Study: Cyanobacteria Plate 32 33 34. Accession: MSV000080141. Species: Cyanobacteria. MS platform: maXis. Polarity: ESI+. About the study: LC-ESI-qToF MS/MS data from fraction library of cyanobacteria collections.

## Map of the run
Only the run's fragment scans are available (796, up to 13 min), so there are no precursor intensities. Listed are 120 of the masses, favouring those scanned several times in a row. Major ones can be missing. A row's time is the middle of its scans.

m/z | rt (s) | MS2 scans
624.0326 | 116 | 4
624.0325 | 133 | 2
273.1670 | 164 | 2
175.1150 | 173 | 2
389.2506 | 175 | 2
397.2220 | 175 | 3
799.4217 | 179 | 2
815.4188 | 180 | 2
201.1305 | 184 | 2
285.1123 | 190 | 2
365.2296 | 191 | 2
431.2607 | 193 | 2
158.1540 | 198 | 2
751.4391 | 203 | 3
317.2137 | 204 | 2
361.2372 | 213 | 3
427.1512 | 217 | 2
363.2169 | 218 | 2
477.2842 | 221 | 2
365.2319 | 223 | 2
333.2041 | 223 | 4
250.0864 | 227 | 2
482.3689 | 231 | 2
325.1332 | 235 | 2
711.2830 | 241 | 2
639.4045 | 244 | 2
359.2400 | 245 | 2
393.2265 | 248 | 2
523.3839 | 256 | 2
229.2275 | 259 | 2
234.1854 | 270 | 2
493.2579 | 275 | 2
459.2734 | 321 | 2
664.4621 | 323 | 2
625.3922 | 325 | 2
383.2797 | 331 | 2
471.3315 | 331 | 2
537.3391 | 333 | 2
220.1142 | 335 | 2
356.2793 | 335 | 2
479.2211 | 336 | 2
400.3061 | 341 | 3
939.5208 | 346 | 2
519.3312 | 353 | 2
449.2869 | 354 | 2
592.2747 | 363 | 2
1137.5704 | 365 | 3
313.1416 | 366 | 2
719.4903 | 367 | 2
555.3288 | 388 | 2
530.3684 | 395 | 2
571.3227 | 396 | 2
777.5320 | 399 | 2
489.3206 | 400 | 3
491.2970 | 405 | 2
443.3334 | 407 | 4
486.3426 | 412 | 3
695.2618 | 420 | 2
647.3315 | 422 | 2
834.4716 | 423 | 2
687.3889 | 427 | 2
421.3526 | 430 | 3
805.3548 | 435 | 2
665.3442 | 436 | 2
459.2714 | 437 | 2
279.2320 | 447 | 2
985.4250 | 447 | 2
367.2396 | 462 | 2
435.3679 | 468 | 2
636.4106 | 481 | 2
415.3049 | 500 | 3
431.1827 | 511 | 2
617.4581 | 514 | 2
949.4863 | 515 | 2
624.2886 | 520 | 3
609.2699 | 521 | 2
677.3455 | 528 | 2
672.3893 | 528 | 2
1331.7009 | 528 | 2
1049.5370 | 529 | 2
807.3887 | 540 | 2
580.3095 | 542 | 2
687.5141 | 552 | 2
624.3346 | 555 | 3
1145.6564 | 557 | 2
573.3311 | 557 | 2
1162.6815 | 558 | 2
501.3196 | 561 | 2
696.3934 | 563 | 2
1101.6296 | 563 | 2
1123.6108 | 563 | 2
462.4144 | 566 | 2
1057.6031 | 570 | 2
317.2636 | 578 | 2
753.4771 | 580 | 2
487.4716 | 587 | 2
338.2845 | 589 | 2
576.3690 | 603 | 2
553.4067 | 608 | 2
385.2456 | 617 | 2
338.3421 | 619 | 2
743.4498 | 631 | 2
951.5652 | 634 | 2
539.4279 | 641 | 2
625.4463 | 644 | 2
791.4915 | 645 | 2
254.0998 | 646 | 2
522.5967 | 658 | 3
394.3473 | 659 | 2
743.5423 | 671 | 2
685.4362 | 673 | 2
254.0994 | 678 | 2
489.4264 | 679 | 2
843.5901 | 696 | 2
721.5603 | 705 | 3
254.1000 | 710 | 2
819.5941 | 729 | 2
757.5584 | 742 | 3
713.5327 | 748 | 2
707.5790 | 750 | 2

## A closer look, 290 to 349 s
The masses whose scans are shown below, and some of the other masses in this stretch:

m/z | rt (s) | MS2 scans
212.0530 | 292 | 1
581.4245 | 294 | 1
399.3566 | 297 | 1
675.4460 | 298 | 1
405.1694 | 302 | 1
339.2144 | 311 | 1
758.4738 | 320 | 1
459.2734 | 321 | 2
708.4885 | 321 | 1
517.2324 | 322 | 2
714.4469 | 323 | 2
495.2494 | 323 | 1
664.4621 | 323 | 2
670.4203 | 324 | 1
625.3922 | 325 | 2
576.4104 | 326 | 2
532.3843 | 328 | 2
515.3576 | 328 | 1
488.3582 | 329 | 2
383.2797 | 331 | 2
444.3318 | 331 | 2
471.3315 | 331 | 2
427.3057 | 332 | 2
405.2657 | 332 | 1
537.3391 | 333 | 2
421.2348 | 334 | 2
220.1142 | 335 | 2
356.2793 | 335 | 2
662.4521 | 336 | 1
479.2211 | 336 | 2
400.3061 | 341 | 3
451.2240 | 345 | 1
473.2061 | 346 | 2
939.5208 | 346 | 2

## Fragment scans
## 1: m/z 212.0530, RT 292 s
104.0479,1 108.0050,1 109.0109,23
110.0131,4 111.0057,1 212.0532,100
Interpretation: Composition C13H10NS+; not identified further. Estimated probability 1.00. Class: Benzothiazoles.
Assigned peaks:
  212.0532 precursor
  109.0109 C6H5S+ loss of C7H5N

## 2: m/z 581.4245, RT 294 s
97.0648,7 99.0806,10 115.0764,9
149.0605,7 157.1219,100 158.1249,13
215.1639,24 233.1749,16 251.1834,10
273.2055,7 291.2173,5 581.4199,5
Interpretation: Composition C30H61O10+; not identified further. Estimated probability 1.00. Class: Organooxygen compounds.
Assigned peaks:
  581.4199 precursor
  291.2173 C15H31O5+
  273.2055 C15H29O4+
  251.1834 C12H27O5+
  233.1749 C12H25O4+
  215.1639 C12H23O3+
  157.1219 C9H17O2+
  149.0605 C9H9O2+
  115.0764 C6H11O2+
  99.0806 C6H11O+
  97.0648 C6H9O+

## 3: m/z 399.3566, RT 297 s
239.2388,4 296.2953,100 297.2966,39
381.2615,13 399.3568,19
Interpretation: [M+H]+ of C23H46N2O3; probably pendecamaine, CCCCCCCCCCCCCCCC(=O)NCCC[N+](C)(C)CC(=O)[O-] or a near isomer. A better scan would help confirm this. Estimated probability 0.73.
Assigned peaks:
  399.3568 precursor
  296.2953 C19H38NO+ loss of C4H9NO2

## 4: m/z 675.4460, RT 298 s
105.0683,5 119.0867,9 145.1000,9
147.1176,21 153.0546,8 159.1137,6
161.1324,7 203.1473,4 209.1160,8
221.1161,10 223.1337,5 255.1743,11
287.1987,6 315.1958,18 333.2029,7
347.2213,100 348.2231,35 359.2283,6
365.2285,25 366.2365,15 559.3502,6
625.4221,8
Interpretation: Fragments with one fitting formula: 161.1324 C12H17+, 147.1176 C11H15+. No confident formula. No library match.

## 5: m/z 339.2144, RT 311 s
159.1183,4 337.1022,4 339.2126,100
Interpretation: Tentative composition C17H32NaO5+. This ion alone may not settle the call.

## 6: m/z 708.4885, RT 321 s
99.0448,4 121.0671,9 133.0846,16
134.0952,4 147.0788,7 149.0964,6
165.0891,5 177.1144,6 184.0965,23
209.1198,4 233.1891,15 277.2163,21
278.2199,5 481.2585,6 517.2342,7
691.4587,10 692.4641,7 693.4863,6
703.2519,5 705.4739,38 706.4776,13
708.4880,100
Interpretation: Tentative composition C36H70NO12+. A better scan would help confirm this.

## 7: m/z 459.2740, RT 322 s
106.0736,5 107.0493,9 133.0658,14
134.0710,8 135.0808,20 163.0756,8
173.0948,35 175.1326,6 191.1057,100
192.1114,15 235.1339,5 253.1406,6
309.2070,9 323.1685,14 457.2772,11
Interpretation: Ion C27H39O6+, likely [M+H]+ of C27H38O6; structure open. Estimated probability 0.96. Class: Benzene and substituted derivatives.
Assigned peaks:
  309.2070 C18H29O4+ loss of C9H10O2
  235.1339 C14H19O3+
  191.1057 C12H15O2+
  175.1326 C9H19O3+
  173.0948 C12H13O+
  163.0756 C10H11O2+
  135.0808 C9H11O+
  133.0658 C9H9O+
  107.0493 C7H7O+
Ranked candidates for C27H38O6 [M+H]+:
  61% CCCCOCCOCC(O)COc1ccc(C(C)(C)c2ccc(OCC3CO3)cc2)cc1
  39% not listed

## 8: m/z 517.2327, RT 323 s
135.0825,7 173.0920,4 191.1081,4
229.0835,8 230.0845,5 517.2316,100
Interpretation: Composition C27H39ClNaO6+; not identified further. This ion alone may not settle the call.

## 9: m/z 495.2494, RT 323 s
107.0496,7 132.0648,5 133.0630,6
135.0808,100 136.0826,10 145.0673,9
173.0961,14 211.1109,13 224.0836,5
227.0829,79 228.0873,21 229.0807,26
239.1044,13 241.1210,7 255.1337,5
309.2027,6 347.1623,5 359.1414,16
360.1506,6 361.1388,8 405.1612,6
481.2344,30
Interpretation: Ion C27H40ClO6+, likely [M+H]+ of C27H39ClO6; structure open. Estimated probability 0.89. Class: Benzene and substituted derivatives.
Assigned peaks:
  481.2344 C26H38ClO6+ loss of CH2
  361.1388 C17H26ClO6+ loss of C10H14
  347.1623 C17H28ClO5+ loss of C10H12O
  239.1044 C10H20ClO4+
  227.0829 C12H16ClO2+
  173.0961 C12H13O+
  135.0808 C9H11O+
  107.0496 C7H7O+
Ranked candidates for C27H39ClO6 [M+H]+:
  22% CCCCOCCOCC(O)COc1ccc(C(C)(C)c2ccc(OCC(O)CCl)cc2)cc1 (in silico)
  78% not listed

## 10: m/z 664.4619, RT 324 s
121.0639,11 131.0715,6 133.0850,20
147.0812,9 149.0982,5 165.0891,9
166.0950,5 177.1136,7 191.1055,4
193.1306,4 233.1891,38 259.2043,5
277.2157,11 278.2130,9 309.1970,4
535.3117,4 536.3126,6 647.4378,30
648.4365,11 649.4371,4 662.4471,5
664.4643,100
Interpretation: Composition C34H66NO11+; not identified further. Estimated probability 0.99. Class: Benzene and substituted derivatives.
Assigned peaks:
  664.4643 precursor
  647.4378 C34H63O11+ loss of NH3
  535.3117 C26H47O11+ loss of C8H19N
  278.2130 C17H28NO2+
  277.2157 C18H29O2+
  259.2043 C18H27O+
  233.1891 C16H25O+
  191.1055 C12H15O2+
  177.1136 C11H15NO+•
  147.0812 C10H11O+
  133.0850 C6H13O3+
  121.0639 C8H9O+

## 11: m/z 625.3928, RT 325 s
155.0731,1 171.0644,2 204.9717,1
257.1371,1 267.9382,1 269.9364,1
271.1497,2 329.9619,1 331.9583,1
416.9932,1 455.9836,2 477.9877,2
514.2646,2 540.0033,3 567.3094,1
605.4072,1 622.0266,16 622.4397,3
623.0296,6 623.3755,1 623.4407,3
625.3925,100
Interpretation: Tentative composition C34H57O10+. This spectrum alone may not be enough to confirm it.

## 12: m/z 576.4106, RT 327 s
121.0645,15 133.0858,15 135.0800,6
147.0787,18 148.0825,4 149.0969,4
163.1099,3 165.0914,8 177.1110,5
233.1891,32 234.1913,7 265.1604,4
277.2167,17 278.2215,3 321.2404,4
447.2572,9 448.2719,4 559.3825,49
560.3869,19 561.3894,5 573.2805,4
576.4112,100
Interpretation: Likely Anapoe-X-114, CC(C)(C)CC(C)(C)c1ccc(OCCOCCOCCOCCOCCOCCOCCOCCO)cc1 (C30H54O9, [M+NH4]+). Estimated probability 0.72. Class: Benzene and substituted derivatives.
Assigned peaks:
  576.4112 precursor
  559.3825 C30H55O9+ loss of NH3
  447.2572 C22H39O9+ (*c1ccc(OCCOCCOCCOCCOCCOCCOCCOCCO)cc1)
  277.2167 C18H29O2+ (*CCOCCOc1ccc(C(C)(C)CC(C)(C)C)cc1)
  233.1891 C16H25O+ (*CCOc1ccc(C(C)(C)CC(C)(C)C)cc1)
  177.1110 C8H17O4+ (*CCOCCOCCOCCO)
  165.0914 C10H13O2+
  149.0969 C10H13O+
  135.0800 C9H11O+
  133.0858 C6H13O3+ (*CCOCCOCCO)
  121.0645 C8H9O+
Ranked candidates for C30H54O9 [M+NH4]+:
  72% Anapoe-X-114, CC(C)(C)CC(C)(C)c1ccc(OCCOCCOCCOCCOCCOCCOCCOCCO)cc1
  4% CCCCCCCCc1ccc(OCCOCCOCCOCCOCCOCCOCCOCCO)cc1
  24% not listed

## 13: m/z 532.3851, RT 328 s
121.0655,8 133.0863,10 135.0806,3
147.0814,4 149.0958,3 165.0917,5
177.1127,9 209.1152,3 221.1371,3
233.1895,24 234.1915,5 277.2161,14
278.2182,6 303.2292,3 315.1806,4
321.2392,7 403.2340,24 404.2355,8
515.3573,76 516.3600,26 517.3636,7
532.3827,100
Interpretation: Likely CC(C)(C)CC(C)(C)c1ccc(OCCOCCOCCOCCOCCOCCOCCO)cc1 (C28H50O8, [M+NH4]+). Estimated probability 0.75. Class: Benzene and substituted derivatives.
Assigned peaks:
  532.3827 precursor
  515.3573 C28H51O8+ loss of NH3
  403.2340 C20H35O8+ (*c1ccc(OCCOCCOCCOCCOCCOCCOCCO)cc1)
  315.1806 C16H27O6+
  277.2161 C18H29O2+ (*CCOCCOc1ccc(C(C)(C)CC(C)(C)C)cc1)
  233.1895 C16H25O+ (*CCOc1ccc(C(C)(C)CC(C)(C)C)cc1)
  165.0917 C10H13O2+
  149.0958 C10H13O+
  147.0814 C10H11O+
  121.0655 C8H9O+
Ranked candidates for C28H50O8 [M+NH4]+:
  75% CC(C)(C)CC(C)(C)c1ccc(OCCOCCOCCOCCOCCOCCOCCO)cc1
  4% CCCCCC(C)(C)c1ccc(OCCOCCOCCOCCOCCOCCOCCO)cc1
  21% not listed

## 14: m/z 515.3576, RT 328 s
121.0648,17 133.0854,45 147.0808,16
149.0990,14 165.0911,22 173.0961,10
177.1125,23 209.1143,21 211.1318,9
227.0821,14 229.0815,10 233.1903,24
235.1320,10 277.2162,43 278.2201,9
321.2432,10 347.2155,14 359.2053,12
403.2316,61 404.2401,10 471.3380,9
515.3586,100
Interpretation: Comes out with scan 13, and together they fit one molecule, C28H50O8, as [M+NH4]+ there and [M+H]+ here. [M+H]+ of C28H50O8; best candidate, uncertain: CC(C)(C)CC(C)(C)c1ccc(OCCOCCOCCOCCOCCOCCOCCO)cc1. Estimated probability 0.60. Class: Benzene and substituted derivatives.
Assigned peaks:
  515.3586 precursor
  403.2316 C20H35O8+ loss of C8H16
  359.2053 C18H31O7+ loss of C10H20O
  321.2432 C20H33O3+ loss of C8H18O5
  277.2162 C18H29O2+
  235.1320 C14H19O3+
  233.1903 C16H25O+
  211.1318 C12H19O3+
  173.0961 C12H13O+
  165.0911 C10H13O2+
  147.0808 C10H11O+
  121.0648 C8H9O+
Ranked candidates for C28H50O8 [M+H]+:
  60% CC(C)(C)CC(C)(C)c1ccc(OCCOCCOCCOCCOCCOCCOCCO)cc1
  40% not listed

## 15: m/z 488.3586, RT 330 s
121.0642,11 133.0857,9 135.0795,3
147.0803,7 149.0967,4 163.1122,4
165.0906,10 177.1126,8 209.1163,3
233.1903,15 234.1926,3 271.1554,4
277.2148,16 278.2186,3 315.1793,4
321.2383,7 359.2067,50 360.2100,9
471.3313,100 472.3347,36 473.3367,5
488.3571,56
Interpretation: Likely CC(C)(C)CC(C)(C)c1ccc(OCCOCCOCCOCCOCCOCCO)cc1 (C26H46O7, [M+NH4]+). Estimated probability 0.75. Class: Benzene and substituted derivatives.
Assigned peaks:
  488.3571 precursor
  471.3313 C26H47O7+ loss of NH3
  359.2067 C18H31O7+ (*c1ccc(OCCOCCOCCOCCOCCOCCO)cc1)
  315.1793 C16H27O6+ loss of C10H23NO
  271.1554 C14H23O5+
  233.1903 C16H25O+ (*CCOc1ccc(C(C)(C)CC(C)(C)C)cc1)
  165.0906 C10H13O2+
  147.0803 C10H11O+
  121.0642 C8H9O+
Ranked candidates for C26H46O7 [M+NH4]+:
  75% CC(C)(C)CC(C)(C)c1ccc(OCCOCCOCCOCCOCCOCCO)cc1
  25% not listed

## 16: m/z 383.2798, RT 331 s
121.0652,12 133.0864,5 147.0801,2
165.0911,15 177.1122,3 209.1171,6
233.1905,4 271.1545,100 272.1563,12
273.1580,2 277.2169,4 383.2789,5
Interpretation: [M+H]+ of C22H38O5; best candidate, uncertain: Triton X-45(n=4), CC(C)(C)CC(C)(C)c1ccc(OCCOCCOCCOCCO)cc1. Estimated probability 0.70. Class: Benzene and substituted derivatives.
Assigned peaks:
  383.2789 precursor
  277.2169 C18H29O2+ loss of C4H10O3
  271.1545 C14H23O5+ loss of C8H16
  209.1171 C12H17O3+ loss of C10H22O2
  165.0911 C10H13O2+
  121.0652 C8H9O+
Ranked candidates for C22H38O5 [M+H]+:
  70% Triton X-45(n=4), CC(C)(C)CC(C)(C)c1ccc(OCCOCCOCCOCCO)cc1
  4% CCCCCC(C)(C)c1ccc(OCCOCCOCCOCCO)cc1
  26% not listed

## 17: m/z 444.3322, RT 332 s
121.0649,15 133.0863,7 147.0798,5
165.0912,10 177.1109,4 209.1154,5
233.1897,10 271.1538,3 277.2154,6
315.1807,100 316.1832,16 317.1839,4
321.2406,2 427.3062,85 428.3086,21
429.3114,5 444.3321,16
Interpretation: Likely CC(C)(C)CC(C)(C)c1ccc(OCCOCCOCCOCCOCCO)cc1 (C24H42O6, [M+NH4]+). Estimated probability 0.75. Class: Benzene and substituted derivatives.
Assigned peaks:
  444.3321 precursor
  427.3062 C24H43O6+ loss of NH3
  315.1807 C16H27O6+ (*c1ccc(OCCOCCOCCOCCOCCO)cc1)
  233.1897 C16H25O+ (*CCOc1ccc(C(C)(C)CC(C)(C)C)cc1)
  165.0912 C10H13O2+
  147.0798 C10H11O+
  121.0649 C8H9O+
Ranked candidates for C24H42O6 [M+NH4]+:
  75% CC(C)(C)CC(C)(C)c1ccc(OCCOCCOCCOCCOCCO)cc1
  5% CCCCCC(C)(C)c1ccc(OCCOCCOCCOCCOCCO)cc1
  20% not listed

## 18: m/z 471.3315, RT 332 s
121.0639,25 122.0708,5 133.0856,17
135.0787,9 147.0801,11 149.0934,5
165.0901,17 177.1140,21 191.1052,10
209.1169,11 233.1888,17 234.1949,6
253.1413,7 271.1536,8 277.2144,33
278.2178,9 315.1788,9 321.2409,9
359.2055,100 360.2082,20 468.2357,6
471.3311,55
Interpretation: Comes out with scan 15, and together they fit one molecule, C26H46O7, as [M+NH4]+ there and [M+H]+ here. [M+H]+ of C26H46O7; best candidate, uncertain: CC(C)(C)CC(C)(C)c1ccc(OCCOCCOCCOCCOCCOCCO)cc1. Estimated probability 0.59. Class: Benzene and substituted derivatives.
Assigned peaks:
  471.3311 precursor
  359.2055 C18H31O7+ loss of C8H16
  321.2409 C20H33O3+ loss of C6H14O4
  315.1788 C16H27O6+ loss of C10H20O
  277.2144 C18H29O2+ loss of C8H18O5
  271.1536 C14H23O5+
  233.1888 C16H25O+
  209.1169 C12H17O3+
  191.1052 C12H15O2+
  165.0901 C10H13O2+
  147.0801 C10H11O+
  121.0639 C8H9O+
Ranked candidates for C26H46O7 [M+H]+:
  59% CC(C)(C)CC(C)(C)c1ccc(OCCOCCOCCOCCOCCOCCO)cc1
  41% not listed

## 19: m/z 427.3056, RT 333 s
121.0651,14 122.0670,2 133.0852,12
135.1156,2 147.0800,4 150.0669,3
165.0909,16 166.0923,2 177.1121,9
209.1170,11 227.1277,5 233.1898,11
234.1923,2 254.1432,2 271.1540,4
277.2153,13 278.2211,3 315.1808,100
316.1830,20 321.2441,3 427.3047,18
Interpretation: Elutes with scan 17, and the two masses fit one molecule, C24H42O6, as [M+NH4]+ there and [M+H]+ here. Likely CC(C)(C)CC(C)(C)c1ccc(OCCOCCOCCOCCOCCO)cc1 (C24H42O6, [M+H]+). Estimated probability 0.73. Class: Benzene and substituted derivatives.
Assigned peaks:
  427.3047 precursor
  315.1808 C16H27O6+ (*c1ccc(OCCOCCOCCOCCOCCO)cc1)
  277.2153 C18H29O2+ (*CCOCCOc1ccc(C(C)(C)CC(C)(C)C)cc1)
  271.1540 C14H23O5+ loss of C10H20O
  233.1898 C16H25O+ (*CCOc1ccc(C(C)(C)CC(C)(C)C)cc1)
  227.1277 C12H19O4+
  209.1170 C12H17O3+
  165.0909 C10H13O2+
  147.0800 C10H11O+
  121.0651 C8H9O+
Ranked candidates for C24H42O6 [M+H]+:
  73% CC(C)(C)CC(C)(C)c1ccc(OCCOCCOCCOCCOCCO)cc1
  27% not listed

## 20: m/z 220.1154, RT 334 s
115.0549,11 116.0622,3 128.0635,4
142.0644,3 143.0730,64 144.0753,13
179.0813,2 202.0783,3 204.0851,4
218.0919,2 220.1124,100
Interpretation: Tentative formulas, best first: C13H18NS+, score 0.86. The first would be C13H17NS as [M+H]+. If C13H18NS+: assigned product ions: 204.0851 C12H14NS+, 142.0644 C10H8N+, 115.0549 C9H7+. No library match.

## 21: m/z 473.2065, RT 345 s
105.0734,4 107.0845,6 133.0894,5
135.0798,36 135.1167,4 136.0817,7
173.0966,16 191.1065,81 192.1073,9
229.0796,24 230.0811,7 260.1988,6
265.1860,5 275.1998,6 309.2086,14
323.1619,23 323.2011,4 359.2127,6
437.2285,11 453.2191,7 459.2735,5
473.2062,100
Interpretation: Ion C25H35ClNaO5+, likely [M+Na]+ of C25H35ClO5; structure open. Estimated probability 0.81. Class: Benzene and substituted derivatives.
Assigned peaks:
  473.2062 precursor
  437.2285 C25H34NaO5+ loss of HCl
  323.2011 C22H27O2+
  191.1065 C12H15O2+
  173.0966 C12H13O+
  135.1167 C10H15+
  135.0798 C9H11O+
  107.0845 C8H11+
Ranked candidates for C25H35ClO5 [M+Na]+:
  43% CCCCOCC(O)COc1ccc(C(C)(C)c2ccc(OCC(O)CCl)cc2)cc1
  57% not listed

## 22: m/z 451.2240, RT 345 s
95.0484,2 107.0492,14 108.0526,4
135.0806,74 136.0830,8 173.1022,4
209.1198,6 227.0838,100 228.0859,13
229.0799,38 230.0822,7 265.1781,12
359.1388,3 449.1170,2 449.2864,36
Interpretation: Appears at about the same time as scan 21, and the two masses fit one molecule, C25H35ClO5, as [M+Na]+ there and [M+H]+ here. [M+H]+ of C25H35ClO5; a weak lead is CCCCOCC(O)COc1ccc(C(C)(C)c2ccc(OCC(O)CCl)cc2)cc1 or something close to it. Estimated probability 0.50. Class: Benzene and substituted derivatives. This ion alone may not settle the call.
Assigned peaks:
  265.1781 C16H25O3+ loss of C9H11ClO2
  227.0838 C12H16ClO2+
  135.0806 C9H11O+
  107.0492 C7H7O+

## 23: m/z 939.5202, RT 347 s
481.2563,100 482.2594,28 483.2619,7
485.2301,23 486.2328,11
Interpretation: Tentative composition C54H76NaO12+. This ion alone may not settle the call. Estimated probability 0.67.

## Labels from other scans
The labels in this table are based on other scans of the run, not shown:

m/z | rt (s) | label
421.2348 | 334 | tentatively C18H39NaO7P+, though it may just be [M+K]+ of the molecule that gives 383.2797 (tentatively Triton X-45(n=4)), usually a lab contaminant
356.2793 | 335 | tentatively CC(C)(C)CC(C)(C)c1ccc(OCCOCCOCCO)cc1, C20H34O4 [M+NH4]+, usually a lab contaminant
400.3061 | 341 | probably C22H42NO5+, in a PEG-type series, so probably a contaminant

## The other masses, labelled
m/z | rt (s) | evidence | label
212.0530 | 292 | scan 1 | C13H10NS+
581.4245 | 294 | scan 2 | C30H61O10+
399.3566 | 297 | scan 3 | likely pendecamaine or an isomer, C23H46N2O3 [M+H]+, usually a lab contaminant
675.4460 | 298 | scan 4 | no label
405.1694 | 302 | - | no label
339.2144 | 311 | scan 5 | tentatively C17H32NaO5+
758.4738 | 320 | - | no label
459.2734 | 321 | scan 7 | probably C27H38O6 [M+H]+
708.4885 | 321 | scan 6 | tentatively C36H70NO12+
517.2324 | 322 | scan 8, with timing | probably [M+Na]+ of the molecule that gives 495.2494 (C27H39ClO6)
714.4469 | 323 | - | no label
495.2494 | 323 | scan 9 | probably C27H39ClO6 [M+H]+
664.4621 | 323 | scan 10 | C34H66NO11+
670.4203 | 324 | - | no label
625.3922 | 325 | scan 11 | tentatively C34H57O10+
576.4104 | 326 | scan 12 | likely Anapoe-X-114, C30H54O9 [M+NH4]+, usually a lab contaminant
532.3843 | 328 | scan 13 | likely CC(C)(C)CC(C)(C)c1ccc(OCCOCCOCCOCCOCCOCCOCCO)cc1, C28H50O8 [M+NH4]+, usually a lab contaminant
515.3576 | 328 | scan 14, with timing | probably [M+H]+ of the molecule that gives 532.3843 (C28H50O8), usually a lab contaminant
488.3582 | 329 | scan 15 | likely CC(C)(C)CC(C)(C)c1ccc(OCCOCCOCCOCCOCCOCCO)cc1, C26H46O7 [M+NH4]+, usually a lab contaminant
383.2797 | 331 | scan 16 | tentatively Triton X-45(n=4), C22H38O5 [M+H]+, usually a lab contaminant
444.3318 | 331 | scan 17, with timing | probably [M+NH4]+ of the molecule that gives 427.3057 (likely CC(C)(C)CC(C)(C)c1ccc(OCCOCCOCCOCCOCCO)cc1), usually a lab contaminant
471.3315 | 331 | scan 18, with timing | probably [M+H]+ of the molecule that gives 488.3582 (C26H46O7), usually a lab contaminant
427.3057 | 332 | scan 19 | likely CC(C)(C)CC(C)(C)c1ccc(OCCOCCOCCOCCOCCO)cc1, C24H42O6 [M+H]+, usually a lab contaminant
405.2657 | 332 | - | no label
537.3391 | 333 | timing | probably [M+Na]+ of the molecule that gives 532.3843 (C28H50O8), usually a lab contaminant
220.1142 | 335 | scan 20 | no label
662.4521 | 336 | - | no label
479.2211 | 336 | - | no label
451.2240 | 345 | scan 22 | tentatively CCCCOCC(O)COc1ccc(C(C)(C)c2ccc(OCC(O)CCl)cc2)cc1 or an isomer, C25H35ClO5 [M+H]+, usually a lab contaminant
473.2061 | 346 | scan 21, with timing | probably [M+Na]+ of the molecule that gives 451.2240 (C25H35ClO5), usually a lab contaminant
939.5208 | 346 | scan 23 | tentatively C54H76NaO12+

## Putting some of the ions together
- At 323 s, 2 masses probably come from one molecule, C27H39ClO6: 495.2494 [M+H]+ and 517.2324 [M+Na]+.
- At 328 s, 3 masses probably come from one molecule, likely CC(C)(C)CC(C)(C)c1ccc(OCCOCCOCCOCCOCCOCCOCCO)cc1 (C28H50O8), usually a lab contaminant: 532.3843 [M+NH4]+, 515.3576 [M+H]+ and 537.3391 [M+Na]+.
- At 329 s, 2 masses probably come from one molecule, likely CC(C)(C)CC(C)(C)c1ccc(OCCOCCOCCOCCOCCOCCO)cc1 (C26H46O7), usually a lab contaminant: 488.3582 [M+NH4]+ and 471.3315 [M+H]+.
- At 332 s, 2 masses probably come from one molecule, likely CC(C)(C)CC(C)(C)c1ccc(OCCOCCOCCOCCOCCO)cc1 (C24H42O6), usually a lab contaminant: 427.3057 [M+H]+ and 444.3318 [M+NH4]+.
- At 345 s, 2 masses probably come from one molecule, tentatively CCCCOCC(O)COc1ccc(C(C)(C)c2ccc(OCC(O)CCl)cc2)cc1 or an isomer (C25H35ClO5), usually a lab contaminant: 451.2240 [M+H]+ and 473.2061 [M+Na]+.